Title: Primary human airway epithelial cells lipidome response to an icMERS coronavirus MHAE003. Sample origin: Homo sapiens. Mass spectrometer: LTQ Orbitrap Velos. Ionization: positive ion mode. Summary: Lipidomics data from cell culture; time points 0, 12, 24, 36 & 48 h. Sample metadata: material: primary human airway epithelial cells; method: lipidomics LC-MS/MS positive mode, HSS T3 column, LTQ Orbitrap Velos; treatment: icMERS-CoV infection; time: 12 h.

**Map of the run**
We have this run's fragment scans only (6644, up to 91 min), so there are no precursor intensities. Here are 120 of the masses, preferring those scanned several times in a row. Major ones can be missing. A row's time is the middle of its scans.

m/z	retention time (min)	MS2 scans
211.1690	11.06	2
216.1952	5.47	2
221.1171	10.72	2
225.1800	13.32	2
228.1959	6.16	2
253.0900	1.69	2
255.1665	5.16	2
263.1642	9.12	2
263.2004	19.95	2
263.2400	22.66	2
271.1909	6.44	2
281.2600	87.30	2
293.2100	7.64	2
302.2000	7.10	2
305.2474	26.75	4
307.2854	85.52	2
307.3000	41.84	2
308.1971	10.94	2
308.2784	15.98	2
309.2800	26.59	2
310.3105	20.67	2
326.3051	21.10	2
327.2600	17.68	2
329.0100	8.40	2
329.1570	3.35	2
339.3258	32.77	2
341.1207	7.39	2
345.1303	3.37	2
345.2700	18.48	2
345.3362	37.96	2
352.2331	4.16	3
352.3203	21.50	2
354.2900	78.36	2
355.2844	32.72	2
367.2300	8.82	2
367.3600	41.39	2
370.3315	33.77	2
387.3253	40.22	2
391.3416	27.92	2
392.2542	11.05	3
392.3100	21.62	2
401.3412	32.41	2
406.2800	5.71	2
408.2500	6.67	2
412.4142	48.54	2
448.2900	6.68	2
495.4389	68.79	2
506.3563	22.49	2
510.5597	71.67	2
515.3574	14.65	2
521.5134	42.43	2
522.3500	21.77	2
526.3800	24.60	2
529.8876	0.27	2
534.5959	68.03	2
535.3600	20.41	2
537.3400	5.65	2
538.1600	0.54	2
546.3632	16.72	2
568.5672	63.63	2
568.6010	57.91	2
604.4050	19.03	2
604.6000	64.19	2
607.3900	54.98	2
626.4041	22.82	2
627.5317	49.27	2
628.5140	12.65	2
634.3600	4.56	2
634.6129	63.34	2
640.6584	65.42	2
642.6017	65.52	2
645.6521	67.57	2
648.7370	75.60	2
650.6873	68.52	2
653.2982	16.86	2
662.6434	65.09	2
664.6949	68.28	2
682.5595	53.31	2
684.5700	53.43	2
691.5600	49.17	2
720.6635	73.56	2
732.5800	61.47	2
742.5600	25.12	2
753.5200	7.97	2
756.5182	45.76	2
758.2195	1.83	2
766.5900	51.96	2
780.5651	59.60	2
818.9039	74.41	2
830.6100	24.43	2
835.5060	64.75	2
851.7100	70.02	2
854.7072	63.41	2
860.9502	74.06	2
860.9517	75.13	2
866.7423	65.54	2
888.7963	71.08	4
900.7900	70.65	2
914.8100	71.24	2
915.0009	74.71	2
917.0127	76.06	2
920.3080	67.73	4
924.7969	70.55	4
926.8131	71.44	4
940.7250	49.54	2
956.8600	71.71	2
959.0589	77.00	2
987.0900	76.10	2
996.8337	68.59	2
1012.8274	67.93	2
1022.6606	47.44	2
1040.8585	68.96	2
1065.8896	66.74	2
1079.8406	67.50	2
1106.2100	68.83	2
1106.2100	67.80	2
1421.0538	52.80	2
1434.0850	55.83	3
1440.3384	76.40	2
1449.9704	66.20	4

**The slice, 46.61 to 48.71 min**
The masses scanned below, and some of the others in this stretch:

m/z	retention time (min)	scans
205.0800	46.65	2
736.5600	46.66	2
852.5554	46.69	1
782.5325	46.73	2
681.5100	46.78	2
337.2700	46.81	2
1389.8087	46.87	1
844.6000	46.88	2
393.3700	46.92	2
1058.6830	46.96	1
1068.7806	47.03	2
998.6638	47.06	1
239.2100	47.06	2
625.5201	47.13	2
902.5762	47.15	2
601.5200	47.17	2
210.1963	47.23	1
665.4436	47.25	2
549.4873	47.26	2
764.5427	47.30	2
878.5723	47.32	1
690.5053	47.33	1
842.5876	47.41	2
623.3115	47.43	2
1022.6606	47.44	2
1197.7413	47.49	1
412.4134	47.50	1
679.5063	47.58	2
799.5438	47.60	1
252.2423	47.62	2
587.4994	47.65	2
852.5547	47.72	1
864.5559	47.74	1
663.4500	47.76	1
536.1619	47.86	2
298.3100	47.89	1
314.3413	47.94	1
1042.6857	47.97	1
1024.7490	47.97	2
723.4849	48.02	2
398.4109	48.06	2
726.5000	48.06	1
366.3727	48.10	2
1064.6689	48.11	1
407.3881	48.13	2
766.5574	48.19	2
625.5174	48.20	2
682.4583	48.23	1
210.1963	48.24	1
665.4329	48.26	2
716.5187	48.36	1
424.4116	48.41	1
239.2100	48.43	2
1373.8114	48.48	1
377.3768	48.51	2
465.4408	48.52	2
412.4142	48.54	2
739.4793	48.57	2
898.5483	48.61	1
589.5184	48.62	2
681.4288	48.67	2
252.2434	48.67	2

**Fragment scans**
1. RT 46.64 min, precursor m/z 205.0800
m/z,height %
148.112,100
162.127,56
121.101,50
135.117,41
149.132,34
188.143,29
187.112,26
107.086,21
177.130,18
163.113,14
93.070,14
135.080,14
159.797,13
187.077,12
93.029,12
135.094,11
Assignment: Small ions: 93.070 C7H9+.

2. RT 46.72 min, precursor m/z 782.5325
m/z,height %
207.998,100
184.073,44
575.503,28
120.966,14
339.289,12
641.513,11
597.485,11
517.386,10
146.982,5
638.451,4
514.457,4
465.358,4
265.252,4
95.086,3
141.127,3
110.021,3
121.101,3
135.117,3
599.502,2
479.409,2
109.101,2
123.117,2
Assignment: Losses from the precursor: C2H8NO4P to 641.513. Assigned ions: 575.503 C37H67O4+, 184.073 C5H15NO4P+. Ion formula probably C43H77NO9P+. Class: Glycerophospholipids.

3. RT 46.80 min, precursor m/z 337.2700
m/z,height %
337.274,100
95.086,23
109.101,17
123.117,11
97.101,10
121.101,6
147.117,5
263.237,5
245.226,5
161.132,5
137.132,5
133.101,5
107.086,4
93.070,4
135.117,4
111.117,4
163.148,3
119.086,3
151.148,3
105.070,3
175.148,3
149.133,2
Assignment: Small ions: 123.117 C9H15+, 121.101 C9H13+, 109.101 C8H13+, 97.101 C7H13+, 95.086 C7H11+. Tentative formulas, best first: C19H38NaO3+ 0.09.

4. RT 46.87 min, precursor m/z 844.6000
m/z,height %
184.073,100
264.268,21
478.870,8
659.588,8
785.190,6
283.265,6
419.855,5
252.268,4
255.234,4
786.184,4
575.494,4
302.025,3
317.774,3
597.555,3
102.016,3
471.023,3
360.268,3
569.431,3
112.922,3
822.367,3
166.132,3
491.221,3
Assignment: Probably PS 40:2, C46H86NO10P, as [M+H]+. This scan alone may not settle the call.

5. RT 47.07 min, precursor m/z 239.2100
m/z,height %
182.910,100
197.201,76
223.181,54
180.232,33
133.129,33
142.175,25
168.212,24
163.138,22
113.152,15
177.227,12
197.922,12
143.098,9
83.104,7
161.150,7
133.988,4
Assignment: Ion formula C14H27N2O+; adduct and structure open. This scan alone may not settle the call.

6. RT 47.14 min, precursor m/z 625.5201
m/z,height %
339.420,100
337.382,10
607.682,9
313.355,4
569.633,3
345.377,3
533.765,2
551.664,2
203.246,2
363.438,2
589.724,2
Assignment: Ion formula C41H69O4+; adduct and structure open. This scan alone may not settle the call. Some main peaks are unassigned, so the spectrum may be mixed.

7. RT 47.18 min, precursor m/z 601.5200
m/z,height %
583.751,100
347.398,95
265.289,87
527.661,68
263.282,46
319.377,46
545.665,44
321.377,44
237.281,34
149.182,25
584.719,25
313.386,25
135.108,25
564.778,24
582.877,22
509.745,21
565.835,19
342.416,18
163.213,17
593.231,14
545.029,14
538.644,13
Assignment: Ion formula probably C39H69O4+. This scan alone may not settle the call.

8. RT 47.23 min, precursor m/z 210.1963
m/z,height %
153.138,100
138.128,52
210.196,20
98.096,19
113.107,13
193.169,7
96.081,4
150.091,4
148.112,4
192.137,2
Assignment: Assigned product ions: 153.138 C9H17N2+, 138.128 C9H16N+, 98.096 C6H12N+. C12H24N3+; most likely C12H23N3 as [M+H]+. No structure assigned.

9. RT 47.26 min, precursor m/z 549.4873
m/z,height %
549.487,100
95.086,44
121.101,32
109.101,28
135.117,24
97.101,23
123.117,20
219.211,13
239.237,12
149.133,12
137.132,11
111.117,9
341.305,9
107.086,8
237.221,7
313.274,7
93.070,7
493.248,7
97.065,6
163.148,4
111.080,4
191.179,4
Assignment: Fragments: 135.117 C10H15+, 123.117 C9H15+, 121.101 C9H13+, 109.101 C8H13+, 97.101 C7H13+, 95.086 C7H11+. C35H65O4+; most likely C35H66O5 as [M+H-H2O]+. No structure assigned. Class: Glycerolipids.

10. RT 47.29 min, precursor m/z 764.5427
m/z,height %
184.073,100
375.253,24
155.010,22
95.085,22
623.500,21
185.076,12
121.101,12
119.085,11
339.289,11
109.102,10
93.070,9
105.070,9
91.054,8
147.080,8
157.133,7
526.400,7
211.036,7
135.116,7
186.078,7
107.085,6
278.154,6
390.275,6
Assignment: Ion formula probably C40H79NO10P+. This scan alone may not settle the call.

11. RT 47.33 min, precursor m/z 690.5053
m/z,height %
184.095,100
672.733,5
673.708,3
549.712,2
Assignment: Ion formula probably C37H73NO8P+. This scan alone may not settle the call.

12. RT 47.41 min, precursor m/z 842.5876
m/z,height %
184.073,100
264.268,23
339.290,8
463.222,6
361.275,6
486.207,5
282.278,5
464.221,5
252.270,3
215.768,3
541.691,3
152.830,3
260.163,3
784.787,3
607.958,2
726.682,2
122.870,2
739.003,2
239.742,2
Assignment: Ion formula probably C46H85NO10P+. This scan alone may not settle the call.

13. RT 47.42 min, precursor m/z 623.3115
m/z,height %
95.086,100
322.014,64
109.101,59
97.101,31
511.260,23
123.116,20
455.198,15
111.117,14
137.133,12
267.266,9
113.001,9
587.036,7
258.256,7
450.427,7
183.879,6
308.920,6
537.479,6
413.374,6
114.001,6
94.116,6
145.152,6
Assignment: Small ions: 123.116 C9H15+, 111.117 C8H15+, 109.101 C8H13+, 97.101 C7H13+, 95.086 C7H11+.

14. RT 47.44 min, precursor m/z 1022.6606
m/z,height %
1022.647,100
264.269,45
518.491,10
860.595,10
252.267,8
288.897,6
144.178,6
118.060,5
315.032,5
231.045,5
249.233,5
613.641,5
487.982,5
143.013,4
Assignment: Peaks explained: 860.595 C42H86NO16+, 518.491 C34H64NO2+, 264.269 C18H34N+. C52H96NO18+; most likely C52H95NO18 as [M+H]+. No structure assigned. Class: Sphingolipids.
Possible structures for C52H95NO18 [M+H]+ (probability):
CCCCCCC=CCCCCCCCC(=O)NC(COC1OC(CO)C(OC2OC(CO)C(OC3OC(CO)C(O)C(O)C3O)C(O)C2O)C(O)C1O)C(O)C=CCCCCCCCCCCCCC, p=0.11
CCCCCCCC=CCCCCCCCC(=O)NC(COC1OC(CO)C(OC2OC(CO)C(OC3OC(CO)C(O)C(O)C3O)C(O)C2O)C(O)C1O)C(O)C=CCCCCCCCCCCCC, p=0.09
CCCCC=CCCCCCCCC(=O)NC(COC1OC(CO)C(OC2OC(CO)C(OC3OC(CO)C(O)C(O)C3O)C(O)C2O)C(O)C1O)C(O)C=CCCCCCCCCCCCCCCC, p=0.06
iGb3Cer d18:1/16:1, CCCCCCC=CCCCCCCCC(=O)NC(COC1OC(CO)C(OC2OC(CO)C(O)C(OC3OC(CO)C(O)C(O)C3O)C2O)C(O)C1O)C(O)C=CCCCCCCCCCCCCC, p=0.05
CCCC=CCCCCCCCC(=O)NC(COC1OC(CO)C(OC2OC(CO)C(OC3OC(CO)C(O)C(O)C3O)C(O)C2O)C(O)C1O)C(O)C=CCCCCCCCCCCCCCCCC, p=0.05
not listed, p=0.64

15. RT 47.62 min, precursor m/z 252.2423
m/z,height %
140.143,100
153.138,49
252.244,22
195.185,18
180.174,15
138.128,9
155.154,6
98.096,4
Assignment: Assigned product ions: 195.185 C12H23N2+, 180.174 C12H22N+, 155.154 C9H19N2+, 153.138 C9H17N2+, 140.143 C9H18N+, 138.128 C9H16N+. C15H30N3+; most likely C15H29N3 as [M+H]+. No structure assigned.

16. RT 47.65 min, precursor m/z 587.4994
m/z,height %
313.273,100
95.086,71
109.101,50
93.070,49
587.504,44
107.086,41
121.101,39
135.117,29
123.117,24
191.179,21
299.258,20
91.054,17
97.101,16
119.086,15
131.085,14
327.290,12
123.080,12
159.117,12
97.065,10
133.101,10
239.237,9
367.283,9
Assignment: Assigned ions: 313.273 C19H37O3+, 109.101 C8H13+, 95.086 C7H11+, 93.070 C7H9+. Ion formula probably C38H67O4+.

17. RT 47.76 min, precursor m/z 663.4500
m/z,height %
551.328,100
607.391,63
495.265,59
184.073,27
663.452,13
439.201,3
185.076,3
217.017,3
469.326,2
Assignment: Losses from the precursor: C4H8 to 607.391. Fragment formulas: 607.391 C38H56O4P+, 551.328 C34H48O4P+. Likely Tris(2,4-di-tert-butylphenyl)phosphate, CC(C)(C)c1ccc(OP(=O)(Oc2ccc(C(C)(C)C)cc2C(C)(C)C)Oc2ccc(C(C)(C)C)cc2C(C)(C)C)c(C(C)(C)C)c1 (C42H63O4P, [M+H]+). Class: Organic phosphoric acids and derivatives.
Possible structures for C42H63O4P [M+H]+ (probability):
Tris(2,4-di-tert-butylphenyl)phosphate, CC(C)(C)c1ccc(OP(=O)(Oc2ccc(C(C)(C)C)cc2C(C)(C)C)Oc2ccc(C(C)(C)C)cc2C(C)(C)C)c(C(C)(C)C)c1, p=0.78
tris(3,5-ditert-butylphenyl) phosphate, CC(C)(C)c1cc(OP(=O)(Oc2cc(C(C)(C)C)cc(C(C)(C)C)c2)Oc2cc(C(C)(C)C)cc(C(C)(C)C)c2)cc(C(C)(C)C)c1, p=0.04
not listed, p=0.18

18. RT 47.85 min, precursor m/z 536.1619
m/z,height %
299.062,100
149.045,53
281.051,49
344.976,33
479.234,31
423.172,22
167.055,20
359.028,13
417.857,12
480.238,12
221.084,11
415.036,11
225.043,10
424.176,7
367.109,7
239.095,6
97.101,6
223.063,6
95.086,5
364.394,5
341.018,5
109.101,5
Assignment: Small ions: 97.101 C7H13+, 95.086 C7H11+.

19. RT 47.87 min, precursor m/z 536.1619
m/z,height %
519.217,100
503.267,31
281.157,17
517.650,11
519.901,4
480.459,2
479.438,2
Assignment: Reads as siloxane background ion. This scan alone may not settle the call.

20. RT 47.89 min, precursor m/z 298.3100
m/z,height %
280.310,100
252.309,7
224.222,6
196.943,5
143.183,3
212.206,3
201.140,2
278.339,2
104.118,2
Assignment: Ion formula C19H40NO+; adduct and structure open. Some main peaks are unassigned, so the spectrum may be mixed.

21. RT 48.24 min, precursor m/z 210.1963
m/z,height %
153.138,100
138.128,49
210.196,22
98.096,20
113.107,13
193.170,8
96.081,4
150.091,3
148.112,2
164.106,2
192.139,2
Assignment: Assigned product ions: 193.170 C12H21N2+, 153.138 C9H17N2+, 138.128 C9H16N+, 113.107 C6H13N2+, 98.096 C6H12N+, 96.081 C6H10N+. C12H24N3+; most likely C12H23N3 as [M+H]+. No structure assigned.

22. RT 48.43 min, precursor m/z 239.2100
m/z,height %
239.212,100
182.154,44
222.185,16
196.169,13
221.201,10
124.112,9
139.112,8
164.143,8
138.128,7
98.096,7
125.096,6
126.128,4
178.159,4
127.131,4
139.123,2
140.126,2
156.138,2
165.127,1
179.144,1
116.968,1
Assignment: Peaks explained: 222.185 C14H24NO+, 196.169 C12H22NO+, 182.154 C11H20NO+. Ion formula C14H27N2O+; adduct and structure open.

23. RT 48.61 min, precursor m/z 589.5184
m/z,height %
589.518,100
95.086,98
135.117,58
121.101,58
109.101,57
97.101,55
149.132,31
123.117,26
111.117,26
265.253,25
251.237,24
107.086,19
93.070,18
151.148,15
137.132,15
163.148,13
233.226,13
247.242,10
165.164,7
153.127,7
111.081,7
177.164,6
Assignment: C38H69O4+; most likely C38H70O5 as [M+H-H2O]+. No structure assigned. Class: Glycerolipids.

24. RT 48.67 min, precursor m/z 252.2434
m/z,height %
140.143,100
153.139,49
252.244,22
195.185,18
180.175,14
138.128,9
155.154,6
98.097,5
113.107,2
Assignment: C15H30N3+; most likely C15H29N3 as [M+H]+. No structure assigned.

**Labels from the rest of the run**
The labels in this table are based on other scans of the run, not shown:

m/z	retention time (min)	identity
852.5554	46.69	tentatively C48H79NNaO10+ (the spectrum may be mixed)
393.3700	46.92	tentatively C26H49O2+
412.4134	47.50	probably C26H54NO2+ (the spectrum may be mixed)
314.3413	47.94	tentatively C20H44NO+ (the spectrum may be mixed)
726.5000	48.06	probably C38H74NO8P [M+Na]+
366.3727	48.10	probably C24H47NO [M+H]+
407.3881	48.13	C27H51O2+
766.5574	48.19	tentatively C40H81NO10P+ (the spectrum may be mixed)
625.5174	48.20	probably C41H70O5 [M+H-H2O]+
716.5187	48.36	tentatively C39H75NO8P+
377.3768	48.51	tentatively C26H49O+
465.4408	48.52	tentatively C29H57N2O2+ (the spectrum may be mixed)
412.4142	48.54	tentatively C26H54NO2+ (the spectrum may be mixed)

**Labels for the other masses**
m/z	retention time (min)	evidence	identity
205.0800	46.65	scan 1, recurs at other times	not assigned (perhaps background, or a peak's tail)
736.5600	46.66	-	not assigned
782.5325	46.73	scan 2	tentatively C43H77NO9P+
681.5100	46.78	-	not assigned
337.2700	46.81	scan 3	not assigned
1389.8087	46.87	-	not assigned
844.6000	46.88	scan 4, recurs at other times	likely PS 40:2, C46H86NO10P [M+H]+ (perhaps background, or a peak's tail)
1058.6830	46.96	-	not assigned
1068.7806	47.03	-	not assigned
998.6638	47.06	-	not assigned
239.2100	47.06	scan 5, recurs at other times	probably C14H27N2O+ (perhaps background, or a peak's tail)
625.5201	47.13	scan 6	probably C41H69O4+ (the spectrum may be mixed)
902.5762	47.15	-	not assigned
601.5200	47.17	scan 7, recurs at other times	tentatively C39H69O4+ (perhaps background, or a peak's tail)
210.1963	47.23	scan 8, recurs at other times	probably C12H23N3 [M+H]+ (perhaps background, or a peak's tail)
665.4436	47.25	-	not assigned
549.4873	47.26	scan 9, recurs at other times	probably C35H66O5 [M+H-H2O]+ (perhaps background, or a peak's tail)
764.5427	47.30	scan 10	tentatively C40H79NO10P+
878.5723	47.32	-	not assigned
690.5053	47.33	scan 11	tentatively C37H73NO8P+
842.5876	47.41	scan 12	tentatively C46H85NO10P+
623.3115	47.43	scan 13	not assigned
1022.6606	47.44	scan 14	probably C52H95NO18 [M+H]+
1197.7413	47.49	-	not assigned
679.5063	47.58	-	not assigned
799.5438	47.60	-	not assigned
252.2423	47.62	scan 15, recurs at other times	probably C15H29N3 [M+H]+ (perhaps background, or a peak's tail)
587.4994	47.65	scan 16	tentatively C38H67O4+
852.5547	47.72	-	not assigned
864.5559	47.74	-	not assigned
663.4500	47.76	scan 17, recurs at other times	likely Tris(2,4-di-tert-butylphenyl)phosphate, C42H63O4P [M+H]+, usually a lab contaminant (perhaps background, or a peak's tail)
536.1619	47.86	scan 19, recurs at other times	probably a siloxane background ion (perhaps background, or a peak's tail)
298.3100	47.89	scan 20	probably C19H40NO+ (the spectrum may be mixed)
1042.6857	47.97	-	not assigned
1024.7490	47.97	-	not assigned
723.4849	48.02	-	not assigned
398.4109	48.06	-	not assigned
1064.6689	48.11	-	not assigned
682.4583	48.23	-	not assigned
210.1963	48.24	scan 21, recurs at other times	probably C12H23N3 [M+H]+ (perhaps background, or a peak's tail)
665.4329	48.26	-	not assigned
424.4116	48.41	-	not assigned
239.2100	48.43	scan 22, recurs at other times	C14H27N2O+ (perhaps background, or a peak's tail)
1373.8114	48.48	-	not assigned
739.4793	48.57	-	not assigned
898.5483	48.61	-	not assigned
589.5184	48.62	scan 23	probably C38H70O5 [M+H-H2O]+
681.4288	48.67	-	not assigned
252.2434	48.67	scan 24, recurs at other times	probably C15H29N3 [M+H]+ (perhaps background, or a peak's tail)